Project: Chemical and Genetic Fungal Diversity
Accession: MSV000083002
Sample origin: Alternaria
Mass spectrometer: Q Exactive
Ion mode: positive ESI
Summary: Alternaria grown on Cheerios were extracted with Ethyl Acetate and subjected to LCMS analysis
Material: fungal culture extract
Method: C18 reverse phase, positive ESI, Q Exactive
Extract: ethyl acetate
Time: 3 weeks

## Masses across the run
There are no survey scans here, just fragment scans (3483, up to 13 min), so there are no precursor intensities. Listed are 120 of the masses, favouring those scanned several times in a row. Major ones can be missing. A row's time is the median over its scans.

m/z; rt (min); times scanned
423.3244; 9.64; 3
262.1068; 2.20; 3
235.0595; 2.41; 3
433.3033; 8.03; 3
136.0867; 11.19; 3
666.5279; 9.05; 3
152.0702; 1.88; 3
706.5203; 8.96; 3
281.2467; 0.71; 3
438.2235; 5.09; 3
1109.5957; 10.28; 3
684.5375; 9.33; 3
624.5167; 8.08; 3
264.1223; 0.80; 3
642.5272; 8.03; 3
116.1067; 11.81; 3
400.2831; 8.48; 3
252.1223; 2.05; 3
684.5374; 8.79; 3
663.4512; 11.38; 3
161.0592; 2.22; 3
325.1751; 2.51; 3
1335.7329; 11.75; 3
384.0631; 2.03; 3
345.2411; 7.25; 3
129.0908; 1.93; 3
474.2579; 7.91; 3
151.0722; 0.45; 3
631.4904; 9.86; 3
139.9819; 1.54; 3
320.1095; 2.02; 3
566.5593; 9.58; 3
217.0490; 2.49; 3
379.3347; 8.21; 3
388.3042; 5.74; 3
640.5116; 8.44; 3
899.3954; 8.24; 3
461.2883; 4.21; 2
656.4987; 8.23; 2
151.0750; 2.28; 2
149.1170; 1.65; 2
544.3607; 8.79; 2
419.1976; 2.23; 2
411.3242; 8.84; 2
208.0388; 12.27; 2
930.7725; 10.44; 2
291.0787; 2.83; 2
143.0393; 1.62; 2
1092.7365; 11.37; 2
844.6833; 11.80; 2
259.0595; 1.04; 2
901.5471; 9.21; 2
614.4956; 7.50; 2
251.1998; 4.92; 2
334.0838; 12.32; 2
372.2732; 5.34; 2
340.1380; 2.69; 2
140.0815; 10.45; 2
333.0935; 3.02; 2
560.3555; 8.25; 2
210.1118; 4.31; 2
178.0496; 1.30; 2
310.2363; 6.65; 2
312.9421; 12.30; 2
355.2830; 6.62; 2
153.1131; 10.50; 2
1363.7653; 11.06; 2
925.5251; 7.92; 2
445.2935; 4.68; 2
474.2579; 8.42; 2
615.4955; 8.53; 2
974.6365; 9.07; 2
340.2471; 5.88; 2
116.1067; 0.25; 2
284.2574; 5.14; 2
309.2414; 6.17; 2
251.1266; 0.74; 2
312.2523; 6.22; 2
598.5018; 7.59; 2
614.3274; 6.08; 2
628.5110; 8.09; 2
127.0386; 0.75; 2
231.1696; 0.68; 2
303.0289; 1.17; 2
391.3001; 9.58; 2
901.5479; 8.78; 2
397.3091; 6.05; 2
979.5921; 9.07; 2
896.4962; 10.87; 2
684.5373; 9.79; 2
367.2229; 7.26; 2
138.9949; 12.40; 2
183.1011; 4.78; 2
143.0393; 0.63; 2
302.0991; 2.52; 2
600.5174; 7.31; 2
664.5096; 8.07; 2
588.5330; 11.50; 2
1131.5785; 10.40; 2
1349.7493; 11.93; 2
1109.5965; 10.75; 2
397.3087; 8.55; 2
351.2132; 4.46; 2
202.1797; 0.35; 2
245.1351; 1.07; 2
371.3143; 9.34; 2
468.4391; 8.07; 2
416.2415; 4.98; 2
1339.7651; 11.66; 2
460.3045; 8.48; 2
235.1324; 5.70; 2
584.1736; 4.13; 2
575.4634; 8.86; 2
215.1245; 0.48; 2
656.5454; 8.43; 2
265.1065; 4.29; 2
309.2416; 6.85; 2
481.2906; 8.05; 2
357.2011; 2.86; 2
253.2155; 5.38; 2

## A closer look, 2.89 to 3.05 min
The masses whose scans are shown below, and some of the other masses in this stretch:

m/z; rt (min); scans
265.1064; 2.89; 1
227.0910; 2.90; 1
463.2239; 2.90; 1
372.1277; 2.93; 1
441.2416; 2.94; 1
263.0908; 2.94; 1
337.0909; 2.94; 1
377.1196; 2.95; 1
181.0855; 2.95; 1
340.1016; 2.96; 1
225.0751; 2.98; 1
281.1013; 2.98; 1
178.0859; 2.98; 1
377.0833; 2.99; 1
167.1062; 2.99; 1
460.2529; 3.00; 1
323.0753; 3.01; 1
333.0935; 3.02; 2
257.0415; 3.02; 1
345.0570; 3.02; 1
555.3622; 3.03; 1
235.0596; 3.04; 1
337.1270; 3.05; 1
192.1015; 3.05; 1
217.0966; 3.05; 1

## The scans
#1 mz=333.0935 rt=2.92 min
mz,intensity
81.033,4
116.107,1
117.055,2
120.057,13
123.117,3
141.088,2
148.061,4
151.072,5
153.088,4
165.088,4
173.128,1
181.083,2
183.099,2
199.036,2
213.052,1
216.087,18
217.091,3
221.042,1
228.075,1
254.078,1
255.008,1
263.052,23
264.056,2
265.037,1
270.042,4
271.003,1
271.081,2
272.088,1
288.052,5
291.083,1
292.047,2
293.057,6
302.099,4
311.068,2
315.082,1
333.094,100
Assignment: Tentative composition C15H18NaO7+.
Peak assignments:
- m/z 81.033 C5H5O+
- m/z 117.055 C5H9O3+
- m/z 120.057 C8H8O+•
- m/z 123.117 C9H15+
- m/z 151.072 C7H12NaO2+
- m/z 153.088 C7H14NaO2+
- m/z 165.088 C8H14NaO2+
- m/z 181.083 C8H14NaO3+
- m/z 199.036 C10H8NaO3+
- m/z 213.052 C11H10NaO3+
- m/z 221.042 C9H10NaO5+
- m/z 263.052 C11H12NaO6+ loss of C4H6O
- m/z 271.081 C12H15O7+ loss of C3H3Na
- m/z 333.094 C15H18NaO7+ precursor

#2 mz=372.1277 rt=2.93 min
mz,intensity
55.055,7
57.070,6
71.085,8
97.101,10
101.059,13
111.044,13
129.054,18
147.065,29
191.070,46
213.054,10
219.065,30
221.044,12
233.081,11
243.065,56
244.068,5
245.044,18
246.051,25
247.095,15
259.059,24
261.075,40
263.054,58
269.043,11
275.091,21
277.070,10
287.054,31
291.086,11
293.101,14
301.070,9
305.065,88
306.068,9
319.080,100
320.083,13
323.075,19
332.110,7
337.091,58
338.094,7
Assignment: C16H22NO9+; most likely C16H18O9 as [M+NH4]+. No structure assigned.
Peak assignments:
- m/z 55.055 C4H7+
- m/z 57.070 C4H9+
- m/z 71.085 C5H11+
- m/z 97.101 C7H13+
- m/z 101.059 C5H9O2+
- m/z 111.044 C6H7O2+
- m/z 129.054 C6H9O3+
- m/z 147.065 C6H11O4+
- m/z 191.070 C11H11O3+
- m/z 213.054 C13H9O3+
- m/z 219.065 C12H11O4+
- m/z 221.044 C11H9O5+
- m/z 233.081 C13H13O4+
- m/z 243.065 C14H11O4+
- m/z 245.044 C13H9O5+
- m/z 246.051 C13H10O5+•
- m/z 247.095 C14H15O4+
- m/z 259.059 C14H11O5+
- m/z 261.075 C14H13O5+
- m/z 263.054 C13H11O6+
- m/z 269.043 C15H9O5+
- m/z 275.091 C15H15O5+
- m/z 277.070 C14H13O6+
- m/z 287.054 C15H11O6+
- m/z 291.086 C15H15O6+
- m/z 293.101 C15H17O6+ loss of CH5NO3
- m/z 301.070 C16H13O6+
- m/z 305.065 C15H13O7+
- m/z 319.080 C16H15O7+ loss of 2 H2O + NH3
- m/z 323.075 C15H15O8+
- m/z 337.091 C16H17O8+ loss of H2O + NH3

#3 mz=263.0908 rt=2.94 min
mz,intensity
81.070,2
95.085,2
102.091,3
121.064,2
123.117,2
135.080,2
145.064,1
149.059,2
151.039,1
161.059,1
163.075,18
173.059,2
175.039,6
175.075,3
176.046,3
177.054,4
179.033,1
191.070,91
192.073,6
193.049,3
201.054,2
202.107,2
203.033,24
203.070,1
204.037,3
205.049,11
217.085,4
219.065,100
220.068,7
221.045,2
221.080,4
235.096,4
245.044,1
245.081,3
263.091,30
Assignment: Composition C14H15O5+; not identified further.
Peak assignments:
- m/z 163.075 C10H11O2+
- m/z 175.039 C10H7O3+ loss of C4H8O2
- m/z 191.070 C11H11O3+ loss of C3H4O2
- m/z 203.033 C11H7O4+ loss of C3H8O
- m/z 205.049 C11H9O4+ loss of C3H6O
- m/z 217.085 C13H13O3+ loss of CH2O2
- m/z 219.065 C12H11O4+ loss of C2H4O
- m/z 263.091 C14H15O5+ precursor

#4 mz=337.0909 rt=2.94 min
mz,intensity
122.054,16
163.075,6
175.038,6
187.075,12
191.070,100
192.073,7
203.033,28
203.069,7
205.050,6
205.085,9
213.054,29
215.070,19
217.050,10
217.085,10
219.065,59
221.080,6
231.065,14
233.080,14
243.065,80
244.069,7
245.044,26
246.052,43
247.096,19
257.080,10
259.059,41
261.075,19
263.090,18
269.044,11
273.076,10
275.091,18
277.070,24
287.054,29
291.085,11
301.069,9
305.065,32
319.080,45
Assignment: Elutes with scan 2, and the two masses fit one molecule, C16H18O9, as [M+NH4]+ there and [M+H-H2O]+ here. The ion is then C16H17O8+.
Peak assignments:
- m/z 163.075 C10H11O2+
- m/z 175.038 C10H7O3+
- m/z 187.075 C12H11O2+
- m/z 191.070 C11H11O3+
- m/z 203.033 C11H7O4+
- m/z 203.069 C12H11O3+
- m/z 205.050 C11H9O4+
- m/z 205.085 C12H13O3+
- m/z 213.054 C13H9O3+
- m/z 215.070 C13H11O3+
- m/z 217.050 C12H9O4+
- m/z 217.085 C13H13O3+
- m/z 219.065 C12H11O4+
- m/z 221.080 C12H13O4+
- m/z 231.065 C13H11O4+
- m/z 233.080 C13H13O4+
- m/z 243.065 C14H11O4+ loss of C2H6O4
- m/z 245.044 C13H9O5+ loss of C3H8O3
- m/z 246.052 C13H10O5+•
- m/z 247.096 C14H15O4+ loss of C2H2O4
- m/z 257.080 C15H13O4+ loss of CH4O4
- m/z 259.059 C14H11O5+ loss of C2H6O3
- m/z 261.075 C14H13O5+ loss of C2H4O3
- m/z 263.090 C14H15O5+ loss of C2H2O3
- m/z 269.044 C15H9O5+
- m/z 273.076 C15H13O5+ loss of CH2O2 + H2O
- m/z 275.091 C15H15O5+ loss of CH2O3
- m/z 277.070 C14H13O6+ loss of C2H4O2
- m/z 287.054 C15H11O6+
- m/z 291.085 C15H15O6+ loss of CH2O2
- m/z 301.069 C16H13O6+ loss of 2 H2O
- m/z 305.065 C15H13O7+ loss of CH4O
- m/z 319.080 C16H15O7+ loss of H2O

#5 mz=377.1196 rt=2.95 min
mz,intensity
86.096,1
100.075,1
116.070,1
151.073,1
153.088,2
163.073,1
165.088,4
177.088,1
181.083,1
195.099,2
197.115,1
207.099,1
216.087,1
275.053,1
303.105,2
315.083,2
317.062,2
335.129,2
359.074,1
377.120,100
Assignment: By mass alone: 116.070 C5H10NO2+, 100.075 C5H10NO+, 86.096 C5H12N+. Commonly read as 86.096 (leucine or isoleucine immonium), though other structures fit.

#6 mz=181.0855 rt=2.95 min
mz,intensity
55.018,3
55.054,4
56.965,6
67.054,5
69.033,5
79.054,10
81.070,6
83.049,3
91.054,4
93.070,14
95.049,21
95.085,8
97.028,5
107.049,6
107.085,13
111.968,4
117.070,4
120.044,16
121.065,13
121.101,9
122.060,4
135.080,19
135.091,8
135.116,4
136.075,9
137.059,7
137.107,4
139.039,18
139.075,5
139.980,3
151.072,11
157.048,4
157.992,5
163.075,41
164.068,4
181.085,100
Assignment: Composition C10H13O3+; not identified further.
Peak assignments:
- m/z 55.018 C3H3O+
- m/z 55.054 C4H7+
- m/z 67.054 C5H7+
- m/z 69.033 C4H5O+
- m/z 79.054 C6H7+
- m/z 81.070 C6H9+
- m/z 83.049 C5H7O+ loss of C5H6O2
- m/z 91.054 C7H7+ loss of C3H6O3
- m/z 93.070 C7H9+ loss of C3H4O3
- m/z 95.049 C6H7O+ loss of C4H6O2
- m/z 95.085 C7H11+ loss of C3H2O3
- m/z 97.028 C5H5O2+ loss of C5H8O
- m/z 107.049 C7H7O+ loss of C3H6O2
- m/z 107.085 C8H11+ loss of C2H2O3
- m/z 117.070 C9H9+ loss of CH2O2 + H2O
- m/z 121.065 C8H9O+ loss of C2H4O2
- m/z 135.080 C9H11O+ loss of CH2O2
- m/z 137.059 C8H9O2+ loss of C2H4O
- m/z 139.039 C7H7O3+ loss of C3H6
- m/z 139.075 C8H11O2+ loss of C2H2O
- m/z 163.075 C10H11O2+ loss of H2O
- m/z 181.085 C10H13O3+ precursor

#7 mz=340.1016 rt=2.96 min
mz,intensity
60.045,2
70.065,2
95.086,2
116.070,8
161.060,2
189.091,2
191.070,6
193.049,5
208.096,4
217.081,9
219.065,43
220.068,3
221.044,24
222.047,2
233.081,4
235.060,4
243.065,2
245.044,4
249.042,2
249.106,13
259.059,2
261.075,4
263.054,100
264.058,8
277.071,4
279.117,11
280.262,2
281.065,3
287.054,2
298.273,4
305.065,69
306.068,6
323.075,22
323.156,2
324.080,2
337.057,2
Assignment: C15H18NO8+; most likely C15H14O8 as [M+NH4]+. No structure assigned.
Peak assignments:
- m/z 191.070 C11H11O3+
- m/z 193.049 C10H9O4+
- m/z 208.096 C11H14NO3+
- m/z 219.065 C12H11O4+
- m/z 221.044 C11H9O5+
- m/z 245.044 C13H9O5+
- m/z 263.054 C13H11O6+ loss of C2H7NO2
- m/z 305.065 C15H13O7+ loss of H2O + NH3
- m/z 323.075 C15H15O8+ loss of NH3

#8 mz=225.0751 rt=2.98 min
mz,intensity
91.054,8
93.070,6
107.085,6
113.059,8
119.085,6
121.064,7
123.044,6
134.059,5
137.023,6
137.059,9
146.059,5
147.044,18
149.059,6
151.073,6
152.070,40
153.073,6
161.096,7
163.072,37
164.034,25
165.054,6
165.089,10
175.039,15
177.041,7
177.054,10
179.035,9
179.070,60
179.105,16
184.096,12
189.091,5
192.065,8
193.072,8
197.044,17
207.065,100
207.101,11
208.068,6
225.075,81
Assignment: Composition C11H13O5+; not identified further.
Peak assignments:
- m/z 91.054 C7H7+
- m/z 93.070 C7H9+
- m/z 107.085 C8H11+
- m/z 113.059 C6H9O2+
- m/z 119.085 C9H11+
- m/z 121.064 C8H9O+
- m/z 123.044 C7H7O2+
- m/z 137.023 C7H5O3+ loss of C4H8O2
- m/z 137.059 C8H9O2+ loss of C3H4O3
- m/z 147.044 C9H7O2+ loss of C2H6O3
- m/z 149.059 C9H9O2+ loss of C2H4O3
- m/z 165.054 C9H9O3+ loss of C2H4O2
- m/z 175.039 C10H7O3+
- m/z 177.054 C10H9O3+ loss of CH4O2
- m/z 179.070 C10H11O3+ loss of CH2O2
- m/z 197.044 C9H9O5+ loss of C2H4
- m/z 207.065 C11H11O4+ loss of H2O
- m/z 225.075 C11H13O5+ precursor

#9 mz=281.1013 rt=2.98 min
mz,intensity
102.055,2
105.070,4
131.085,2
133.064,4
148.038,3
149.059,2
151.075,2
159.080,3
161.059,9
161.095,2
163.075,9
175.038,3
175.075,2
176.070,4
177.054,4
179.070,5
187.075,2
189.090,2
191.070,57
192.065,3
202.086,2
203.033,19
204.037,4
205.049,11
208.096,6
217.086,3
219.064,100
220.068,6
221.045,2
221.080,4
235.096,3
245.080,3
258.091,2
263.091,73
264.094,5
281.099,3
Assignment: C14H17O6+; most likely C14H16O6 as [M+H]+. No structure assigned.
Peak assignments:
- m/z 105.070 C8H9+
- m/z 133.064 C9H9O+
- m/z 161.059 C10H9O2+
- m/z 163.075 C10H11O2+
- m/z 179.070 C10H11O3+
- m/z 191.070 C11H11O3+ loss of C3H6O3
- m/z 203.033 C11H7O4+
- m/z 205.049 C11H9O4+ loss of C3H8O2
- m/z 219.064 C12H11O4+ loss of C2H6O2
- m/z 263.091 C14H15O5+ loss of H2O
- m/z 281.099 C14H17O6+ precursor

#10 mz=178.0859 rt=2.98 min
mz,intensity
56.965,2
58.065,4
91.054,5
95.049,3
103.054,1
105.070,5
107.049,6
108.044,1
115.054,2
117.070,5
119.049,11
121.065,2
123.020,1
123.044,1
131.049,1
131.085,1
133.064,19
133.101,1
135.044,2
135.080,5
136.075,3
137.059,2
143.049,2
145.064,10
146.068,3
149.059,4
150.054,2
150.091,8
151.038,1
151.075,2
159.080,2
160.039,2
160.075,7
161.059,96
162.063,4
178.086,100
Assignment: Composition C10H12NO2+; not identified further.
Peak assignments:
- m/z 58.065 C3H8N+
- m/z 91.054 C7H7+ loss of C3H5NO2
- m/z 105.070 C8H9+ loss of C2H3NO2
- m/z 107.049 C7H7O+ loss of C3H5NO
- m/z 117.070 C9H9+ loss of CH3NO2
- m/z 119.049 C8H7O+ loss of C2H5NO
- m/z 133.064 C9H9O+ loss of CH3NO
- m/z 135.080 C9H11O+ loss of HNCO
- m/z 150.091 C9H12NO+ loss of CO
- m/z 160.075 C10H10NO+ loss of H2O
- m/z 161.059 C10H9O2+ loss of NH3
- m/z 178.086 C10H12NO2+ precursor

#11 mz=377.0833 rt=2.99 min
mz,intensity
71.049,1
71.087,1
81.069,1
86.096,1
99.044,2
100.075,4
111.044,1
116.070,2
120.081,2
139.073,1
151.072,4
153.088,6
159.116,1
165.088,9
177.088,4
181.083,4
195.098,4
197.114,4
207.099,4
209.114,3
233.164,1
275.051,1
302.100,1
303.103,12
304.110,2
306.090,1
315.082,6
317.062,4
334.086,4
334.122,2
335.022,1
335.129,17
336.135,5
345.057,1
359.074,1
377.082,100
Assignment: Comes out with scan 2, and the two masses fit one molecule, C16H18O9, as [M+NH4]+ there and [M+Na]+ here. From this scan alone: Precursor loses C2H4O2 to 317.062. By mass alone: 159.116 C12H15+, 120.081 C8H10N+, 116.070 C5H10NO2+, 100.075 C5H10NO+, 99.044 C5H7O2+, 86.096 C5H12N+, 81.069 C6H9+, 71.049 C4H7O+.

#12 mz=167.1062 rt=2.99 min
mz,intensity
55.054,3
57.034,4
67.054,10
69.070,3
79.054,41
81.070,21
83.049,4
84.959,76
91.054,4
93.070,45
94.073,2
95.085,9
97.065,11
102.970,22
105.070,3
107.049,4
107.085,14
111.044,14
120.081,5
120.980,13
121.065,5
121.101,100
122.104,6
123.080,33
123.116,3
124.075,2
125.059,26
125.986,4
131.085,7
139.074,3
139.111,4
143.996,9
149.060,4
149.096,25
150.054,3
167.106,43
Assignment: C10H15O2+; most likely C10H14O2 as [M+H]+. No structure assigned.
Peak assignments:
- m/z 57.034 C3H5O+
- m/z 67.054 C5H7+
- m/z 79.054 C6H7+ loss of C4H8O2
- m/z 81.070 C6H9+ loss of C4H6O2
- m/z 83.049 C5H7O+ loss of C5H8O
- m/z 93.070 C7H9+ loss of C3H6O2
- m/z 95.085 C7H11+ loss of C3H4O2
- m/z 97.065 C6H9O+ loss of C4H6O
- m/z 107.085 C8H11+ loss of C2H4O2
- m/z 111.044 C6H7O2+ loss of C4H8
- m/z 121.065 C8H9O+ loss of C2H6O
- m/z 123.080 C8H11O+ loss of C2H4O
- m/z 125.059 C7H9O2+ loss of C3H6
- m/z 131.085 C10H11+ loss of 2 H2O
- m/z 139.111 C9H15O+ loss of CO
- m/z 149.096 C10H13O+ loss of H2O
- m/z 167.106 C10H15O2+ precursor
Candidates for C10H14O2 [M+H]+, with the chance of each:
- Perillic acid, C=C(C)C1CC=C(C(=O)O)CC1 (20%)
- myrtenic acid, CC1(C)C2CC=C(C(=O)O)C1C2 (6%)
- other (74%)

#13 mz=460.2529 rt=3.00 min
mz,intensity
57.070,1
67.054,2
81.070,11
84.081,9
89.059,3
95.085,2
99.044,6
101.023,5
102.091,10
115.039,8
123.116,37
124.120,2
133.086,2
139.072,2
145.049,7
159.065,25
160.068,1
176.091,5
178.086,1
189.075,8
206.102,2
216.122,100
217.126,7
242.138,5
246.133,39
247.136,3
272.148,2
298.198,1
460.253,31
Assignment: Tentative composition C22H38NO9+.
Peak assignments:
- m/z 81.070 C6H9+
- m/z 84.081 C5H10N+
- m/z 99.044 C5H7O2+
- m/z 101.023 C4H5O3+
- m/z 102.091 C5H12NO+
- m/z 115.039 C5H7O3+
- m/z 123.116 C9H15+
- m/z 145.049 C6H9O4+
- m/z 159.065 C7H11O4+
- m/z 176.091 C7H14NO4+
- m/z 189.075 C8H13O5+
- m/z 216.122 C10H18NO4+
- m/z 242.138 C12H20NO4+
- m/z 246.133 C11H20NO5+
- m/z 460.253 C22H38NO9+ precursor

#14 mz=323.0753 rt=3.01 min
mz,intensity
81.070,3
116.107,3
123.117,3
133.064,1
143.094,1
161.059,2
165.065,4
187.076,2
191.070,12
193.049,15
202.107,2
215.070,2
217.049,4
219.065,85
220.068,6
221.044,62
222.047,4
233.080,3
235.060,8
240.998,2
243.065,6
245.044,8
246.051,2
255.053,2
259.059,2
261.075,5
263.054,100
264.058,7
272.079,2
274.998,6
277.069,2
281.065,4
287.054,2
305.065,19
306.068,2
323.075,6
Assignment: Elutes with scan 7, and together they fit one molecule, C15H14O8, as [M+NH4]+ there and [M+H]+ here. So this ion is probably C15H15O8+.
Peak assignments:
- m/z 191.070 C11H11O3+
- m/z 193.049 C10H9O4+
- m/z 217.049 C12H9O4+
- m/z 219.065 C12H11O4+
- m/z 221.044 C11H9O5+
- m/z 235.060 C12H11O5+ loss of C3H4O3
- m/z 243.065 C14H11O4+ loss of CH4O4
- m/z 245.044 C13H9O5+ loss of C2H6O3
- m/z 261.075 C14H13O5+ loss of CH2O3
- m/z 263.054 C13H11O6+ loss of C2H4O2
- m/z 305.065 C15H13O7+ loss of H2O
- m/z 323.075 C15H15O8+ precursor

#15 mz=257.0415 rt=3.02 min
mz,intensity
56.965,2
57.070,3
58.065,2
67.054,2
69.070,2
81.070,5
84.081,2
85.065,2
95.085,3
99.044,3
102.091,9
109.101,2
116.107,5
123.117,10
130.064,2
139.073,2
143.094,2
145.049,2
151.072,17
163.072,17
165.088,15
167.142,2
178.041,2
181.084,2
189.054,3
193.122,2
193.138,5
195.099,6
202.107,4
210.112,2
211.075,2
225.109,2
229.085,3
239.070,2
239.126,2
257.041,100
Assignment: By mass alone: 145.049 C6H9O4+, 99.044 C5H7O2+, 85.065 C5H9O+, 69.070 C5H9+, 67.054 C5H7+, 57.070 C4H9+.

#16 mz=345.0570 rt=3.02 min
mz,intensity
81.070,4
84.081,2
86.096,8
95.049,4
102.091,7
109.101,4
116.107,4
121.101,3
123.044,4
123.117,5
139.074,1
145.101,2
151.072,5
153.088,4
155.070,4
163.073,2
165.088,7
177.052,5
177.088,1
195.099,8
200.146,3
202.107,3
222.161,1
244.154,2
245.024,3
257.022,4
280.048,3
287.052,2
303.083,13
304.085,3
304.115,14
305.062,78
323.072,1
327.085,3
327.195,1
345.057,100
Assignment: Comes out with scan 7, and together they fit one molecule, C15H14O8, as [M+NH4]+ there and [M+Na]+ here. From this scan alone: By mass alone: 123.117 C9H15+, 123.044 C7H7O2+, 109.101 C8H13+, 102.091 C5H12NO+, 95.049 C6H7O+, 86.096 C5H12N+, 81.070 C6H9+.

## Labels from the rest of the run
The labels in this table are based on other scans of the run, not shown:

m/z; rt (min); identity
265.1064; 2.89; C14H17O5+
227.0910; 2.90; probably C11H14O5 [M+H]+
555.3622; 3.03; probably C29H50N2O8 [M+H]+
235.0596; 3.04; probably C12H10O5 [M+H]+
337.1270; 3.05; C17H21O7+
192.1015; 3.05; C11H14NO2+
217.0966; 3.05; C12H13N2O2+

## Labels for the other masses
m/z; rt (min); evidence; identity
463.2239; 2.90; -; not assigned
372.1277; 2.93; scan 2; probably C16H18O9 [M+NH4]+
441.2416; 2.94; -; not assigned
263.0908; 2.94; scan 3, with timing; probably [M+H-H2O]+ of the molecule that gives 281.1013 (C14H16O6)
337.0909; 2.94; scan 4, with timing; probably [M+H-H2O]+ of the molecule that gives 372.1277 (C16H18O9)
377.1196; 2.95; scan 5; not assigned
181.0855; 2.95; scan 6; C10H13O3+
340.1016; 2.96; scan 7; probably C15H14O8 [M+NH4]+
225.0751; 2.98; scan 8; C11H13O5+
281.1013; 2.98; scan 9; probably C14H16O6 [M+H]+
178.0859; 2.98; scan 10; C10H12NO2+
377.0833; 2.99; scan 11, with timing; probably [M+Na]+ of the molecule that gives 372.1277 (C16H18O9)
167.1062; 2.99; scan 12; probably C10H14O2 [M+H]+
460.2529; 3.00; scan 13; tentatively C22H38NO9+
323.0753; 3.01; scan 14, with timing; probably [M+H]+ of the molecule that gives 340.1016 (C15H14O8)
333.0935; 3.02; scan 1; tentatively C15H18NaO7+
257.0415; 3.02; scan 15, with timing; probably [M+Na]+ of the molecule that gives 235.0596 (C12H10O5)
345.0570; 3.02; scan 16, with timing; probably [M+Na]+ of the molecule that gives 340.1016 (C15H14O8)

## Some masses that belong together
- At 2.93 min, 3 masses probably come from one molecule, C16H18O9: 372.1277 [M+NH4]+, 377.0833 [M+Na]+ and 337.0909 [M+H-H2O]+.
- At 2.96 min, 3 masses probably come from one molecule, C15H14O8: 340.1016 [M+NH4]+, 323.0753 [M+H]+ and 345.0570 [M+Na]+.
- At 2.98 min, 2 masses probably come from one molecule, C14H16O6: 281.1013 [M+H]+ and 263.0908 [M+H-H2O]+.
- At 3.04 min, 2 masses probably come from one molecule, C12H10O5: 235.0596 [M+H]+ and 257.0415 [M+Na]+.